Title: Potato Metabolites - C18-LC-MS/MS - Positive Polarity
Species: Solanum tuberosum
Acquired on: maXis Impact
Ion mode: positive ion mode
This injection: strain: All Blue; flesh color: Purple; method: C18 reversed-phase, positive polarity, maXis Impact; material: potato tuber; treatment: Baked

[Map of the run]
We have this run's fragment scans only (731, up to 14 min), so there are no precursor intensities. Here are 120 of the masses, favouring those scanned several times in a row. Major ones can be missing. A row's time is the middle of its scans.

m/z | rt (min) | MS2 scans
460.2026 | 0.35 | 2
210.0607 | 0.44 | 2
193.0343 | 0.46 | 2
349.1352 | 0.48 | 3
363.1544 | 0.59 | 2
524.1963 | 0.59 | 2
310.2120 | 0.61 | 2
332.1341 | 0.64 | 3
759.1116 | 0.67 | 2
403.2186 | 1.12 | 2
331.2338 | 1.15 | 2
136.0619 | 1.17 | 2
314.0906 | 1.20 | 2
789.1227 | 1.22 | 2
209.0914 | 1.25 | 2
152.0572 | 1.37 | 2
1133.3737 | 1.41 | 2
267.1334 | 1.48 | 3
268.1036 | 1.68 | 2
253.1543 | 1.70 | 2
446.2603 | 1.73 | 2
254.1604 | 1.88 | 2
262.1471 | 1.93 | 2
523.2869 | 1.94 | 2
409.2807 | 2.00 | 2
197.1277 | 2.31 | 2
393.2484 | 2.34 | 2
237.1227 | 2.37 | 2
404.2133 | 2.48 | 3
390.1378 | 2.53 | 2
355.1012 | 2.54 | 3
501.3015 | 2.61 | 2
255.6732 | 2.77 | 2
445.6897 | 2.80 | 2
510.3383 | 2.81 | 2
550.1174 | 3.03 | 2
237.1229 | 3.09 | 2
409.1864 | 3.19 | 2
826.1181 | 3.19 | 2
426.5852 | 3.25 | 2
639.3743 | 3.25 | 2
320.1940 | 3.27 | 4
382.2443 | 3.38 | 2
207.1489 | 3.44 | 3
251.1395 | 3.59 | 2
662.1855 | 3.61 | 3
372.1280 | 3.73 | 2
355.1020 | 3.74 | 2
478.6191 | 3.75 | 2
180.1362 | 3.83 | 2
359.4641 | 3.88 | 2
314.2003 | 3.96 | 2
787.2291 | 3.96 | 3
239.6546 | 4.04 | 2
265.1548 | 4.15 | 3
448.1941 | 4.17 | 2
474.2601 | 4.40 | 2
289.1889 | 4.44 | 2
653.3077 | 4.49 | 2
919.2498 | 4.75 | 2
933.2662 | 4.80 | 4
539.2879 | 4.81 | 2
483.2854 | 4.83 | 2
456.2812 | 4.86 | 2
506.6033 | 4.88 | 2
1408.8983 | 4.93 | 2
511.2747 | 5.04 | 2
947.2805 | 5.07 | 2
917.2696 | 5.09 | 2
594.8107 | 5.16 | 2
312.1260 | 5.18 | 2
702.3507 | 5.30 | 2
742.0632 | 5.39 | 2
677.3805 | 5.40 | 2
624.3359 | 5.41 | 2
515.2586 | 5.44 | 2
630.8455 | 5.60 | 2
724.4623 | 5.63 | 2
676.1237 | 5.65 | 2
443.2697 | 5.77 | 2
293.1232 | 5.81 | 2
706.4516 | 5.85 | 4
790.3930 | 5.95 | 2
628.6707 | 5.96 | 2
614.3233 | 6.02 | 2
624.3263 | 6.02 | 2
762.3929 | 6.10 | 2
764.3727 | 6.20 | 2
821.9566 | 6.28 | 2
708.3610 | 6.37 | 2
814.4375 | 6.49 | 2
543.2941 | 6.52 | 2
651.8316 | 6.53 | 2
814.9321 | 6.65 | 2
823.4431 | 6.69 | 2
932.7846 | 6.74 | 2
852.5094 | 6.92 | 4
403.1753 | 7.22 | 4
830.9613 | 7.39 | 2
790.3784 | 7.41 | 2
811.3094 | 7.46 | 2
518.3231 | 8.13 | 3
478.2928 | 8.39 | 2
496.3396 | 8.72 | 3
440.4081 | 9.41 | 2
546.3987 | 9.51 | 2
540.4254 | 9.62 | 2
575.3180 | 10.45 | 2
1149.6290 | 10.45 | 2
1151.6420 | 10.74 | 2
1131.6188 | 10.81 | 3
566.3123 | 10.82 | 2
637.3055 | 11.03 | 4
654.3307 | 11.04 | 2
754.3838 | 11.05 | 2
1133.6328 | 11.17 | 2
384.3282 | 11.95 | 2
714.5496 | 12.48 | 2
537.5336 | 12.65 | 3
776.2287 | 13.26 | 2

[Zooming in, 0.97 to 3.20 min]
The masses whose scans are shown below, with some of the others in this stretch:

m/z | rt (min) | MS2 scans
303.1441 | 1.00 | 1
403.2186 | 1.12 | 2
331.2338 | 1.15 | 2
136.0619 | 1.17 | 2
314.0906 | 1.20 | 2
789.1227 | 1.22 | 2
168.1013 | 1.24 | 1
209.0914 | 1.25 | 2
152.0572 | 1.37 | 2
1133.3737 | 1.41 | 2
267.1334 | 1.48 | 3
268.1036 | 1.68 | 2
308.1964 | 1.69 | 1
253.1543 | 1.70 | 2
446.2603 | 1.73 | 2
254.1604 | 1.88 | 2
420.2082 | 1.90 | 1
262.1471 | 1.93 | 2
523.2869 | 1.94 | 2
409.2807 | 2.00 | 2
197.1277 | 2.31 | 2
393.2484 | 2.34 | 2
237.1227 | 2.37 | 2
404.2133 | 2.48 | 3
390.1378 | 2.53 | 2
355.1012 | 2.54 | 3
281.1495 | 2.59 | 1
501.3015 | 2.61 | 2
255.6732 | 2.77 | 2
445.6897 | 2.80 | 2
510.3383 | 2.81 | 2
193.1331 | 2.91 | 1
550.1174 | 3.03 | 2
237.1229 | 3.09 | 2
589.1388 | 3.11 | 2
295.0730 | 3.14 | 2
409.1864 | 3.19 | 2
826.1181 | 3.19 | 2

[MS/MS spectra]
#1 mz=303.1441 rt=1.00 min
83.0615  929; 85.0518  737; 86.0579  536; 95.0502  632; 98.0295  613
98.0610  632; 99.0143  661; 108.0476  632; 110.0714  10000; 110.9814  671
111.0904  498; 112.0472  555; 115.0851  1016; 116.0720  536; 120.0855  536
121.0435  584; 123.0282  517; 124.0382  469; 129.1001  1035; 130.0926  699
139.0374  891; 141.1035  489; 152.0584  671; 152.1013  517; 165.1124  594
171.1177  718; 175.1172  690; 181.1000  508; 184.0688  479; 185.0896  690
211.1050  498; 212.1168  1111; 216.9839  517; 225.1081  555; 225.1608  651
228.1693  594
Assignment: Ion formula probably C15H19N4O3+. (p = 0.58).
Candidates for C15H18N4O3 [M+H]+, with the chance of each: Histidinyl-Phenylalanine, NC(Cc1cnc[nH]1)C(=O)NC(Cc1ccccc1)C(=O)O: 0.39; something else: 0.61
Peak formulas, by exact mass: 83.0615: C4H7N2+; 95.0502: C6H7O+; 98.0610: C5H8NO+; 110.0714: C5H8N3+; 111.0904: C6H11N2+; 115.0851: C5H11N2O+; 141.1035: C7H13N2O+; 165.1124: C8H13N4+; 171.1177: C13H15+; 212.1168: C13H14N3+ loss of C2H5NO3

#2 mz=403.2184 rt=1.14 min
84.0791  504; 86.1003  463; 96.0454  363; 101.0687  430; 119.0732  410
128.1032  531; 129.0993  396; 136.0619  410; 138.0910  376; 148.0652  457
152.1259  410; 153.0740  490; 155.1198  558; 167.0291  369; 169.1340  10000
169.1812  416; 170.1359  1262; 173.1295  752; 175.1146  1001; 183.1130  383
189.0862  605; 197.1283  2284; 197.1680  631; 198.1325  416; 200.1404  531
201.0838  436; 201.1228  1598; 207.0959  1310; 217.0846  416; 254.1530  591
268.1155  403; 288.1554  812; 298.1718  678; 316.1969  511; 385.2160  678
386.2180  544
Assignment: Likely formula C17H30N4O7 ([M+H]+, ion C17H31N4O7+). (p = 0.94). Class: Polypeptides.
Candidates for C17H30N4O7 [M+H]+, with the chance of each: CC(C)C(NC(=O)C1CCCN1)C(=O)NC(C(=O)NC(CO)C(=O)O)C(C)O (in silico): 0.19; something else: 0.81
Peak formulas, by exact mass: 169.1340: C9H17N2O+; 173.1295: C8H17N2O2+; 189.0862: C7H13N2O4+; 197.1283: C10H17N2O2+; 201.1228: C9H17N2O3+; 207.0959: C7H15N2O5+; 288.1554: C12H22N3O5+

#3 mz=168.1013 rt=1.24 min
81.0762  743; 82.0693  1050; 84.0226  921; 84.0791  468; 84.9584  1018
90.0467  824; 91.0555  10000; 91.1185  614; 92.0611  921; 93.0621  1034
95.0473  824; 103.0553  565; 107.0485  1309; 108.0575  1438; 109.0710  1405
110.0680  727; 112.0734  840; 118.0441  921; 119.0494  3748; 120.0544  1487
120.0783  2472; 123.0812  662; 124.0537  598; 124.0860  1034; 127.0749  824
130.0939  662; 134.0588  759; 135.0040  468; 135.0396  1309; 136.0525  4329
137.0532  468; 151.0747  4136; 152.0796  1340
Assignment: Composition C9H14NO2+; not identified further. (p = 1.00).
Peak formulas, by exact mass: 91.0555: C7H7+ loss of C2H7NO2; 103.0553: C8H7+; 107.0485: C7H7O+ loss of C2H7NO; 119.0494: C8H7O+; 123.0812: C8H11O+ loss of CH3NO; 127.0749: C7H11O2+ loss of C2H3N; 134.0588: C8H8NO+; 151.0747: C9H11O2+ loss of NH3

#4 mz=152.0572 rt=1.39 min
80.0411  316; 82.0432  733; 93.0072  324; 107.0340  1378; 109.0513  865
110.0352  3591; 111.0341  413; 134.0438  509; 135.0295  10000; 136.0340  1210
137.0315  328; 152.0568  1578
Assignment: Composition C5H6N5O+; not identified further. (p = 1.00). Class: Imidazopyrimidines.
Peak formulas, by exact mass: 107.0340: C4H3N4+ loss of CH3NO; 109.0513: C4H5N4+ loss of HNCO; 110.0352: C4H4N3O+ loss of CH2N2; 135.0295: C5H3N4O+ loss of NH3; 152.0568: C5H6N5O+ precursor

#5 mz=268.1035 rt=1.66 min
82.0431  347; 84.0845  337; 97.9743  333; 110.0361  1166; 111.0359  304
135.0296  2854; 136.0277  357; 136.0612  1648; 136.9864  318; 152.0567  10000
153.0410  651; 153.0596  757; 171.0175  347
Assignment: Level 3: C10H13N5O4 | [M+H]+ | 2'-Deoxyguanosine or isomer | Nc1nc(=O)c2ncn(C3CC(O)C(CO)O3)c2[nH]1.
Peak formulas, by exact mass: 135.0296: C5H3N4O+; 152.0567: C5H6N5O+

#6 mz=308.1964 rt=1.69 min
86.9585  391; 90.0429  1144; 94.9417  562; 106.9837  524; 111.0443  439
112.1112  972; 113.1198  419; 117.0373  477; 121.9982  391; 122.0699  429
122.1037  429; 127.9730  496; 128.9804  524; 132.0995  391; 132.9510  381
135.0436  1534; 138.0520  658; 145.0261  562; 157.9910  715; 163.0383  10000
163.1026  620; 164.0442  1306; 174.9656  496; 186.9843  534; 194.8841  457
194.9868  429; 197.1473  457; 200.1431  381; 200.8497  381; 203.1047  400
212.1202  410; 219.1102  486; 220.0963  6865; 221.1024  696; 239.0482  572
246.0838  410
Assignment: Likely formula C16H25N3O3 ([M+H]+, ion C16H26N3O3+). (p = 0.92).
Candidates for C16H25N3O3 [M+H]+, with the chance of each: N-caffeoylspermidine, NCCCCNCCCNC(=O)C=Cc1ccc(O)c(O)c1: 0.33; NCCCNCCCCNC(=O)C=Cc1ccc(O)c(O)c1 (in silico): 0.14; something else: 0.53
Peak formulas, by exact mass: 111.0443: C6H7O2+; 112.1112: C7H14N+; 122.0699: C6H8N3+; 135.0436: C8H7O2+; 163.0383: C9H7O3+; 220.0963: C12H14NO3+ loss of C4H12N2

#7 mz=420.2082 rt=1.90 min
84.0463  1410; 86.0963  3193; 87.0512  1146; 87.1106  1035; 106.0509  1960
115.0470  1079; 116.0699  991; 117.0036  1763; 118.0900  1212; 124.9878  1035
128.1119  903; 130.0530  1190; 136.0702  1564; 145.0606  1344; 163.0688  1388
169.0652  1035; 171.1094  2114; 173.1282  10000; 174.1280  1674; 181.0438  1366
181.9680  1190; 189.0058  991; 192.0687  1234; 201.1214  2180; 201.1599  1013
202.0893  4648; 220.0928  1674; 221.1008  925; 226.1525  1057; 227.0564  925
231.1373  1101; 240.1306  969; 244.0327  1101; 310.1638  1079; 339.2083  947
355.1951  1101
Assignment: Small ions: 174.1280 C12H16N+, 116.0699 C5H10NO2+, 86.0963 C5H12N+. No confident formula. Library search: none.

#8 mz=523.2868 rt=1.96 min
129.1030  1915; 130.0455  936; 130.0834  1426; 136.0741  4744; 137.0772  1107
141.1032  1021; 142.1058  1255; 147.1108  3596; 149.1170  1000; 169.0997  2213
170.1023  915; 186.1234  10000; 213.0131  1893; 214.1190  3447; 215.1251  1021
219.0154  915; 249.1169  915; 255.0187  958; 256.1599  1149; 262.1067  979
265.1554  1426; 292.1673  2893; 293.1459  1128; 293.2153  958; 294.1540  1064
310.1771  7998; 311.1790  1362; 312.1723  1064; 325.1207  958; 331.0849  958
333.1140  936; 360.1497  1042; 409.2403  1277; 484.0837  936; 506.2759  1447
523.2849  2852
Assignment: Likely formula C24H38N6O7 ([M+H]+, ion C24H39N6O7+). (p = 0.90). Class: Polypeptides. A better scan would help confirm this.
Candidates for C24H38N6O7 [M+H]+, with the chance of each: CC(C)C(NC(=O)C(N)CC(N)=O)C(=O)NC(Cc1ccc(O)cc1)C(=O)NC(CCCCN)C(=O)O (in silico): 0.17; something else: 0.83
Peak formulas, by exact mass: 141.1032: C7H13N2O+; 169.0997: C13H13+; 186.1234: C8H16N3O2+; 213.0131: C7H5N2O6+; 214.1190: C9H16N3O3+; 256.1599: C7H22N5O5+; 265.1554: C14H21N2O3+; 293.1459: C10H21N4O6+; 310.1771: C15H24N3O4+; 333.1140: C10H17N6O7+; 360.1497: C13H22N5O7+; 409.2403: C15H33N6O7+; 523.2849: C24H39N6O7+ precursor

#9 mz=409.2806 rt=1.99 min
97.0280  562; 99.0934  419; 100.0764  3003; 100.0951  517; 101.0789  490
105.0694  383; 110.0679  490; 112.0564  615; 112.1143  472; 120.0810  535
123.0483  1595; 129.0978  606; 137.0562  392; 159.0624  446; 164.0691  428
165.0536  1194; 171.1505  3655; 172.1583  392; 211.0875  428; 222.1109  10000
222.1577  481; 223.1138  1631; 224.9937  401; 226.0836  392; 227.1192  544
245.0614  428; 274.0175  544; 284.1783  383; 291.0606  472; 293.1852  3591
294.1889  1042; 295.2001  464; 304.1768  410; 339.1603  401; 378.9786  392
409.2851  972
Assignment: Likely formula C21H36N4O4 ([M+H]+, ion C21H37N4O4+). (p = 0.93). Class: Phenols.
Candidates for C21H36N4O4 [M+H]+, with the chance of each: CC(=O)NCCCNCCCCNCCCNC(=O)CCc1ccc(O)c(O)c1 (in silico): 0.20; CC(=O)NCCCNCCCCN(CCCN)C(=O)CCc1ccc(O)c(O)c1 (in silico): 0.03; something else: 0.77
Peak formulas, by exact mass: 97.0280: C5H5O2+; 100.0764: C5H10NO+; 165.0536: C9H9O3+; 171.1505: C9H19N2O+; 211.0875: C13H11N2O+; 293.1852: C16H25N2O3+; 295.2001: C16H27N2O3+; 409.2851: C21H37N4O4+ precursor

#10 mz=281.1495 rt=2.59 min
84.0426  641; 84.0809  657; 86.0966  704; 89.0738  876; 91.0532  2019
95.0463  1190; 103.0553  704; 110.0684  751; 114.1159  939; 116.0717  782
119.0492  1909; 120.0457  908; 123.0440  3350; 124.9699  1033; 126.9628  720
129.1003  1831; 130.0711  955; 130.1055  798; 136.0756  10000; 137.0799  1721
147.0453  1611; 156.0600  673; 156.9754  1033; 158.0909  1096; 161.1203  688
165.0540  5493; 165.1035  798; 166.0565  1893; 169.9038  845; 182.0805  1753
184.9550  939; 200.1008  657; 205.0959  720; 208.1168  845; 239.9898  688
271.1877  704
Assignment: Likely formula C14H20N2O4 ([M+H]+, ion C14H21N2O4+). (p = 0.92).
Peak formulas, by exact mass: 84.0809: C5H10N+; 86.0966: C5H12N+; 91.0532: C7H7+; 103.0553: C8H7+; 116.0717: C5H10NO2+; 119.0492: C8H7O+; 120.0457: C7H6NO+; 123.0440: C7H7O2+; 136.0756: C8H10NO+; 147.0453: C9H7O2+; 165.0540: C9H9O3+; 165.1035: C9H13N2O+; 182.0805: C9H12NO3+ loss of C5H9NO; 205.0959: C11H13N2O2+ loss of C3H8O2

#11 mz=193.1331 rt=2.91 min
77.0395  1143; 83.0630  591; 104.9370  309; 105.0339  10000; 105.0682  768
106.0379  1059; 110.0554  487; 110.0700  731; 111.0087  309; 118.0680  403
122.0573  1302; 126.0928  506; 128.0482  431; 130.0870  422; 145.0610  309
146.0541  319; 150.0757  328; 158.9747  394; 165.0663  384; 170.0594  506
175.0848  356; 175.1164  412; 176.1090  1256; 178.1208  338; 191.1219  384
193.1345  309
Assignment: Likely formula C11H16N2O ([M+H]+, ion C11H17N2O+). (p = 0.94). Class: Benzene and substituted derivatives.
Candidates for C11H16N2O [M+H]+, with the chance of each: Aminobutyl benzamide, NCCCCNC(=O)c1ccccc1: 0.10; something else: 0.90
Peak formulas, by exact mass: 77.0395: C6H5+; 105.0339: C7H5O+ loss of C4H12N2; 193.1345: C11H17N2O+ precursor

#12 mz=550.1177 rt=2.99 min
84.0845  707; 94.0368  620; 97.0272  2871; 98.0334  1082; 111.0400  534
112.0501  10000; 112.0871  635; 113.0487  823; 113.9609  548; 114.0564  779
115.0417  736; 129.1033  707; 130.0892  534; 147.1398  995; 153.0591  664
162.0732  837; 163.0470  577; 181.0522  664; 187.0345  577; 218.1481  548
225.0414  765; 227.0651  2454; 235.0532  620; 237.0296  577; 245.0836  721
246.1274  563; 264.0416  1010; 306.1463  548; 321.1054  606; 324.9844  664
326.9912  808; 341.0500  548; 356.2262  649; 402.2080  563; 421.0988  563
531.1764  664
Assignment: Ion formula probably C18H25N5O13P+. (p = 0.58).
Candidates for C18H24N5O13P [M+H]+, with the chance of each: Nc1ccn(C2OC(CO)C(OP(=O)(O)OCC3OC(n4ccc(=O)[nH]c4=O)C(O)C3O)C2O)c(=O)n1: 0.32; Nc1ccn(C2OC(COP(=O)(O)OC3C(CO)OC(n4ccc(=O)[nH]c4=O)C3O)C(O)C2O)c(=O)n1: 0.12; Nc1ccn(C2OC(COP(=O)(O)OC3C(O)C(CO)OC3n3ccc(=O)[nH]c3=O)C(O)C2O)c(=O)n1: 0.04; something else: 0.52
Peak formulas, by exact mass: 112.0501: C4H6N3O+; 112.0871: C5H10N3+; 187.0345: C6H7N2O5+; 218.1481: C9H20N3O3+; 227.0651: C9H11N2O5+

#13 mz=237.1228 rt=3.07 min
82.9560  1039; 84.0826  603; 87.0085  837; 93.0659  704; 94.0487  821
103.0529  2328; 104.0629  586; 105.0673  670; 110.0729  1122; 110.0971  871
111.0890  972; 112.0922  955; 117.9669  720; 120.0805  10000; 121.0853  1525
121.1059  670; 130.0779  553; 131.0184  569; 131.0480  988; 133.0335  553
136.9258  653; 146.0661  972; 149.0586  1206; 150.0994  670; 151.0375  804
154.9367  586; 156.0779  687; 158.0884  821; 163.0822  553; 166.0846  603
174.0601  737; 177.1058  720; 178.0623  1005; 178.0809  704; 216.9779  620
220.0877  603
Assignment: Likely formula C12H16N2O3 ([M+H]+, ion C12H17N2O3+). (p = 0.80). Class: Carboxylic acids and derivatives.
Candidates for C12H16N2O3 [M+H]+, with the chance of each: beta-Ala-Phe, NCCC(=O)NC(Cc1ccccc1)C(=O)O: 0.15; 2-(ethylcarbamoylamino)-3-phenylpropanoic acid, CCNC(=O)NC(Cc1ccccc1)C(=O)O: 0.04; something else: 0.81
Peak formulas, by exact mass: 87.0085: C3H3O3+; 93.0659: C2H9N2O2+; 94.0487: C2H8NO3+; 103.0529: C8H7+; 110.0971: C7H12N+; 131.0480: C9H7O+; 149.0586: C9H9O2+ loss of C3H8N2O; 151.0375: C8H7O3+ loss of C4H10N2

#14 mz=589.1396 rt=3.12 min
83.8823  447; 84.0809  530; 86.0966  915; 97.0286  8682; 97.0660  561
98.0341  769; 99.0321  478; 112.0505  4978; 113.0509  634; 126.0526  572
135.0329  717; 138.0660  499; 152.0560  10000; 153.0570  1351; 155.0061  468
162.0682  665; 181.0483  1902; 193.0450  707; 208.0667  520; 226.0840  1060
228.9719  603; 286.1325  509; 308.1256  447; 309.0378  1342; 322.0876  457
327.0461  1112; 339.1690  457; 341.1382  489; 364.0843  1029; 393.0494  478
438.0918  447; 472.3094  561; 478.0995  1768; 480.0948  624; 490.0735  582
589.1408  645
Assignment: [M+H]+ of C19H25N8O12P; a weak lead is Nc1ccn(C2OC(COP(=O)(O)OC3C(CO)OC(n4cnc5c(=O)[nH]c(N)nc54)C3O)C(O)C2O)c(=O)n1 or something close to it. (p = 0.52).
Candidates for C19H25N8O12P [M+H]+, with the chance of each: Nc1ccn(C2OC(COP(=O)(O)OC3C(CO)OC(n4cnc5c(=O)[nH]c(N)nc54)C3O)C(O)C2O)c(=O)n1: 0.14; N=c1ccn(C2OC(CO)C(O)C2OP(=O)(O)OCC2OC(n3cnc4c(O)nc(=N)[nH]c43)C(O)C2O)c(O)n1: 0.12; Nc1ccn(C2OC(CO)C(OP(=O)(O)OCC3OC(n4cnc5c(=O)[nH]c(N)nc54)C(O)C3O)C2O)c(=O)n1: 0.06; something else: 0.68
Peak formulas, by exact mass: 84.0809: C5H10N+; 86.0966: C5H12N+; 97.0286: C5H5O2+; 97.0660: C6H9O+; 112.0505: C4H6N3O+; 138.0660: C6H8N3O+; 193.0450: C5H9N2O6+; 480.0948: C18H19N5O9P+; 490.0735: C14H17N7O11P+ loss of C5H9NO; 589.1408: C19H26N8O12P+ precursor

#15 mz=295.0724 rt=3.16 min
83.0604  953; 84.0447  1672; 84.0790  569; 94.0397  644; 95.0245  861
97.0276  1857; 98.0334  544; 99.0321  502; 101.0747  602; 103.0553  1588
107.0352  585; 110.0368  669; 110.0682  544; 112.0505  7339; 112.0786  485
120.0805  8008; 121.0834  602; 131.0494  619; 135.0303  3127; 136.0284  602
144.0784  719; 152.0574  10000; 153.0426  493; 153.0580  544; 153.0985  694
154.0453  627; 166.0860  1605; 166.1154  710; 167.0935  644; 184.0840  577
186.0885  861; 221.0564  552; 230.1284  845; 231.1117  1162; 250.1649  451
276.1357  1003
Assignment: Small ions: 103.0553 C8H7+, 84.0447 C4H6NO+, 83.0604 C4H7N2+. No confident formula. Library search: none.

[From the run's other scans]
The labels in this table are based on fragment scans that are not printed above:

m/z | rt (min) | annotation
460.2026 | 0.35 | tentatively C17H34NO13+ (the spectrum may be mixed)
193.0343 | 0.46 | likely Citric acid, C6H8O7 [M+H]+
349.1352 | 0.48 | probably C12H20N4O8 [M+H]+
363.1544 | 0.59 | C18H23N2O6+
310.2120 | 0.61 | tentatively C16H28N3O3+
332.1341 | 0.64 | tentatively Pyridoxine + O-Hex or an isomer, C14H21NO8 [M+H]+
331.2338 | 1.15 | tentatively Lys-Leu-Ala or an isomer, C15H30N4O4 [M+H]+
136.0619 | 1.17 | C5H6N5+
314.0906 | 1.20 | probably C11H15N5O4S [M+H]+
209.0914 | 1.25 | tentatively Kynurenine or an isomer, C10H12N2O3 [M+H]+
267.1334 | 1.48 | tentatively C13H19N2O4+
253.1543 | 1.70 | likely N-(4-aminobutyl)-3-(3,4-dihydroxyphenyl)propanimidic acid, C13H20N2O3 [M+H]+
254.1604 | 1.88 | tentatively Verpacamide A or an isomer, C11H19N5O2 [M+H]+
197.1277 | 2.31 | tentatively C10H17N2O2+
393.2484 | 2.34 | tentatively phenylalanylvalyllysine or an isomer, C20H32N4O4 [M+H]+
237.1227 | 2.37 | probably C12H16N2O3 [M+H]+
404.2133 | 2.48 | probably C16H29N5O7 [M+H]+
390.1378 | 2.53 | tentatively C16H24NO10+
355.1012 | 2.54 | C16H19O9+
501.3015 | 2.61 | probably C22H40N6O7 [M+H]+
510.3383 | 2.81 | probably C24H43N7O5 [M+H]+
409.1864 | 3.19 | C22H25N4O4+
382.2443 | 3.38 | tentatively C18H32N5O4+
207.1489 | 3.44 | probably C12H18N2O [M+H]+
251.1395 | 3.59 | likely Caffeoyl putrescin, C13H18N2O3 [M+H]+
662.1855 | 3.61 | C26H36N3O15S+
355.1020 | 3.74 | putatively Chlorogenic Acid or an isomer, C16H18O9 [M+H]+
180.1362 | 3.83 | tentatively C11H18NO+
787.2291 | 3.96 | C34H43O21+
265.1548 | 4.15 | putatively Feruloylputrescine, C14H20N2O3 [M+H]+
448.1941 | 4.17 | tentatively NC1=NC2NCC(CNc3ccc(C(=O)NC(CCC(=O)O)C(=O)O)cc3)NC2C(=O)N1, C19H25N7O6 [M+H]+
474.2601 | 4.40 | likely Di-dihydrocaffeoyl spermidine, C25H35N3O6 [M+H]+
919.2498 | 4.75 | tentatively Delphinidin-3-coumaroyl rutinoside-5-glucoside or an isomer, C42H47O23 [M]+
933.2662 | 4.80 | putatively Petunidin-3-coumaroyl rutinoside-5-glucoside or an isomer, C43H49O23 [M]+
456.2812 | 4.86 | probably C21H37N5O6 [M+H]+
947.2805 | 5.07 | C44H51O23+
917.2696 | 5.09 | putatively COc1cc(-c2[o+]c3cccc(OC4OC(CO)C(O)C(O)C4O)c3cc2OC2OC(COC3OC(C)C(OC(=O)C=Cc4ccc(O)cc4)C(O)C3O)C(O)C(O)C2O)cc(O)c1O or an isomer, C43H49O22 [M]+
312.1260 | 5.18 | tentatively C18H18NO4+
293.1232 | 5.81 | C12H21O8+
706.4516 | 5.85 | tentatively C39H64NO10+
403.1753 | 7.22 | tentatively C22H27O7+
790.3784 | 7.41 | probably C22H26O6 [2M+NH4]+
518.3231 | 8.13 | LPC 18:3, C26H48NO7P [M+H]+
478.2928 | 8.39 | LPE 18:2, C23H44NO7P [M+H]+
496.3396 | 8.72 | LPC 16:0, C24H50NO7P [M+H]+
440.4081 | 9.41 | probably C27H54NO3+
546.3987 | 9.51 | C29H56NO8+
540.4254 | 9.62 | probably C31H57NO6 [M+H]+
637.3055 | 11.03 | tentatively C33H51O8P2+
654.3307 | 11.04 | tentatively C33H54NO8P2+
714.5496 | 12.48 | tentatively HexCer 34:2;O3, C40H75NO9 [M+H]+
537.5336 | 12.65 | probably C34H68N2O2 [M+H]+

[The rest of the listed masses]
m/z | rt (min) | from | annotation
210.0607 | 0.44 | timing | probably [M+NH4]+ of the molecule that gives 193.0343 (likely Citric acid)
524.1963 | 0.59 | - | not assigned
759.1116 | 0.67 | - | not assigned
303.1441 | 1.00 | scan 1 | tentatively C15H19N4O3+
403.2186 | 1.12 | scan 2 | probably C17H30N4O7 [M+H]+
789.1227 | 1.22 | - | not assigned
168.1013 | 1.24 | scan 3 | C9H14NO2+
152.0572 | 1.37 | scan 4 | C5H6N5O+
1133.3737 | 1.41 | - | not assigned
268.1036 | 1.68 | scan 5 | tentatively 2'-Deoxyguanosine or an isomer, C10H13N5O4 [M+H]+
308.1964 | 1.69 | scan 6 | probably C16H25N3O3 [M+H]+
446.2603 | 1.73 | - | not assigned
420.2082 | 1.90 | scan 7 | not assigned
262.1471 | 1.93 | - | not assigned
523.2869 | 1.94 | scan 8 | probably C24H38N6O7 [M+H]+
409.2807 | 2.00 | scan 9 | probably C21H36N4O4 [M+H]+
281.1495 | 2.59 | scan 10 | probably C14H20N2O4 [M+H]+
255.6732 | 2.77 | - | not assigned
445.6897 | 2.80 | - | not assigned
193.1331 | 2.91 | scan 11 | probably C11H16N2O [M+H]+
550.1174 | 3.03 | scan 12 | tentatively C18H25N5O13P+
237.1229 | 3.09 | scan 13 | probably C12H16N2O3 [M+H]+
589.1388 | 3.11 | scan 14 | tentatively Nc1ccn(C2OC(COP(=O)(O)OC3C(CO)OC(n4cnc5c(=O)[nH]c(N)nc54)C3O)C(O)C2O)c(=O)n1 or an isomer, C19H25N8O12P [M+H]+
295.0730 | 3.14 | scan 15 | not assigned
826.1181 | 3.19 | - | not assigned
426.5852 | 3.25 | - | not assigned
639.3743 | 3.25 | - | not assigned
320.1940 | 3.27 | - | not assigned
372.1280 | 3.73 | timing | probably [M+NH4]+ of the molecule that gives 355.1020 (putatively Chlorogenic Acid or an isomer)
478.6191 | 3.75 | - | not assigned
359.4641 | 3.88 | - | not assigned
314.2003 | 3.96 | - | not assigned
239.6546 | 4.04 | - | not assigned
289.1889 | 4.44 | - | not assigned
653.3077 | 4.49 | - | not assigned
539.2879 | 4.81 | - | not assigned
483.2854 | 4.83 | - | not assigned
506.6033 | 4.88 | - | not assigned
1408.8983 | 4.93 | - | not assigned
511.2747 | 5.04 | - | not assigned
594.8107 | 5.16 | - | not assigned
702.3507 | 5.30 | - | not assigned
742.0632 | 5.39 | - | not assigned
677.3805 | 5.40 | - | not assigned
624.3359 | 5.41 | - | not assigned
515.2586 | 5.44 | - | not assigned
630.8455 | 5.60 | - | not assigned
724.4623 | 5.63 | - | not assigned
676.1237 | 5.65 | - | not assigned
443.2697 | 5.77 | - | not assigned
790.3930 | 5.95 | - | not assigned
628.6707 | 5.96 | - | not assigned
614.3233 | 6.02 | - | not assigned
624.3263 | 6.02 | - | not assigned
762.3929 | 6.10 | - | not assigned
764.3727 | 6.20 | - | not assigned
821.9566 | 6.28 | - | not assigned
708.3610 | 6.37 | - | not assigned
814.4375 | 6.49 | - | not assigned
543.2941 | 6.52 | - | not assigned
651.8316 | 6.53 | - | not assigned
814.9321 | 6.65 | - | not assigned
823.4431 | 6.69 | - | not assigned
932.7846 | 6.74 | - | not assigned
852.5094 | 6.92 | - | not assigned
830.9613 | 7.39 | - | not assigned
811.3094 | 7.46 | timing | probably [2M+K]+ of the molecule that gives 790.3784 (C22H26O6)
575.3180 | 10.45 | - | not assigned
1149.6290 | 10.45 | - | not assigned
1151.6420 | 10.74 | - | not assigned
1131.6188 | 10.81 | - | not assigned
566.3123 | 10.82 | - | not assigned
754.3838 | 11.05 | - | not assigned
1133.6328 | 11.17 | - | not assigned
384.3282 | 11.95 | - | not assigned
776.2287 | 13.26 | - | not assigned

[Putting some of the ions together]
- At 0.46 min, 2 masses probably come from one molecule, likely Citric acid (C6H8O7): 193.0343 [M+H]+ and 210.0607 [M+NH4]+.
- At 3.74 min, 2 masses probably come from one molecule, putatively Chlorogenic Acid or an isomer (C16H18O9): 355.1020 [M+H]+ and 372.1280 [M+NH4]+.
- At 7.41 min, 2 masses probably come from one molecule, C22H26O6: 790.3784 [2M+NH4]+ and 811.3094 [2M+K]+.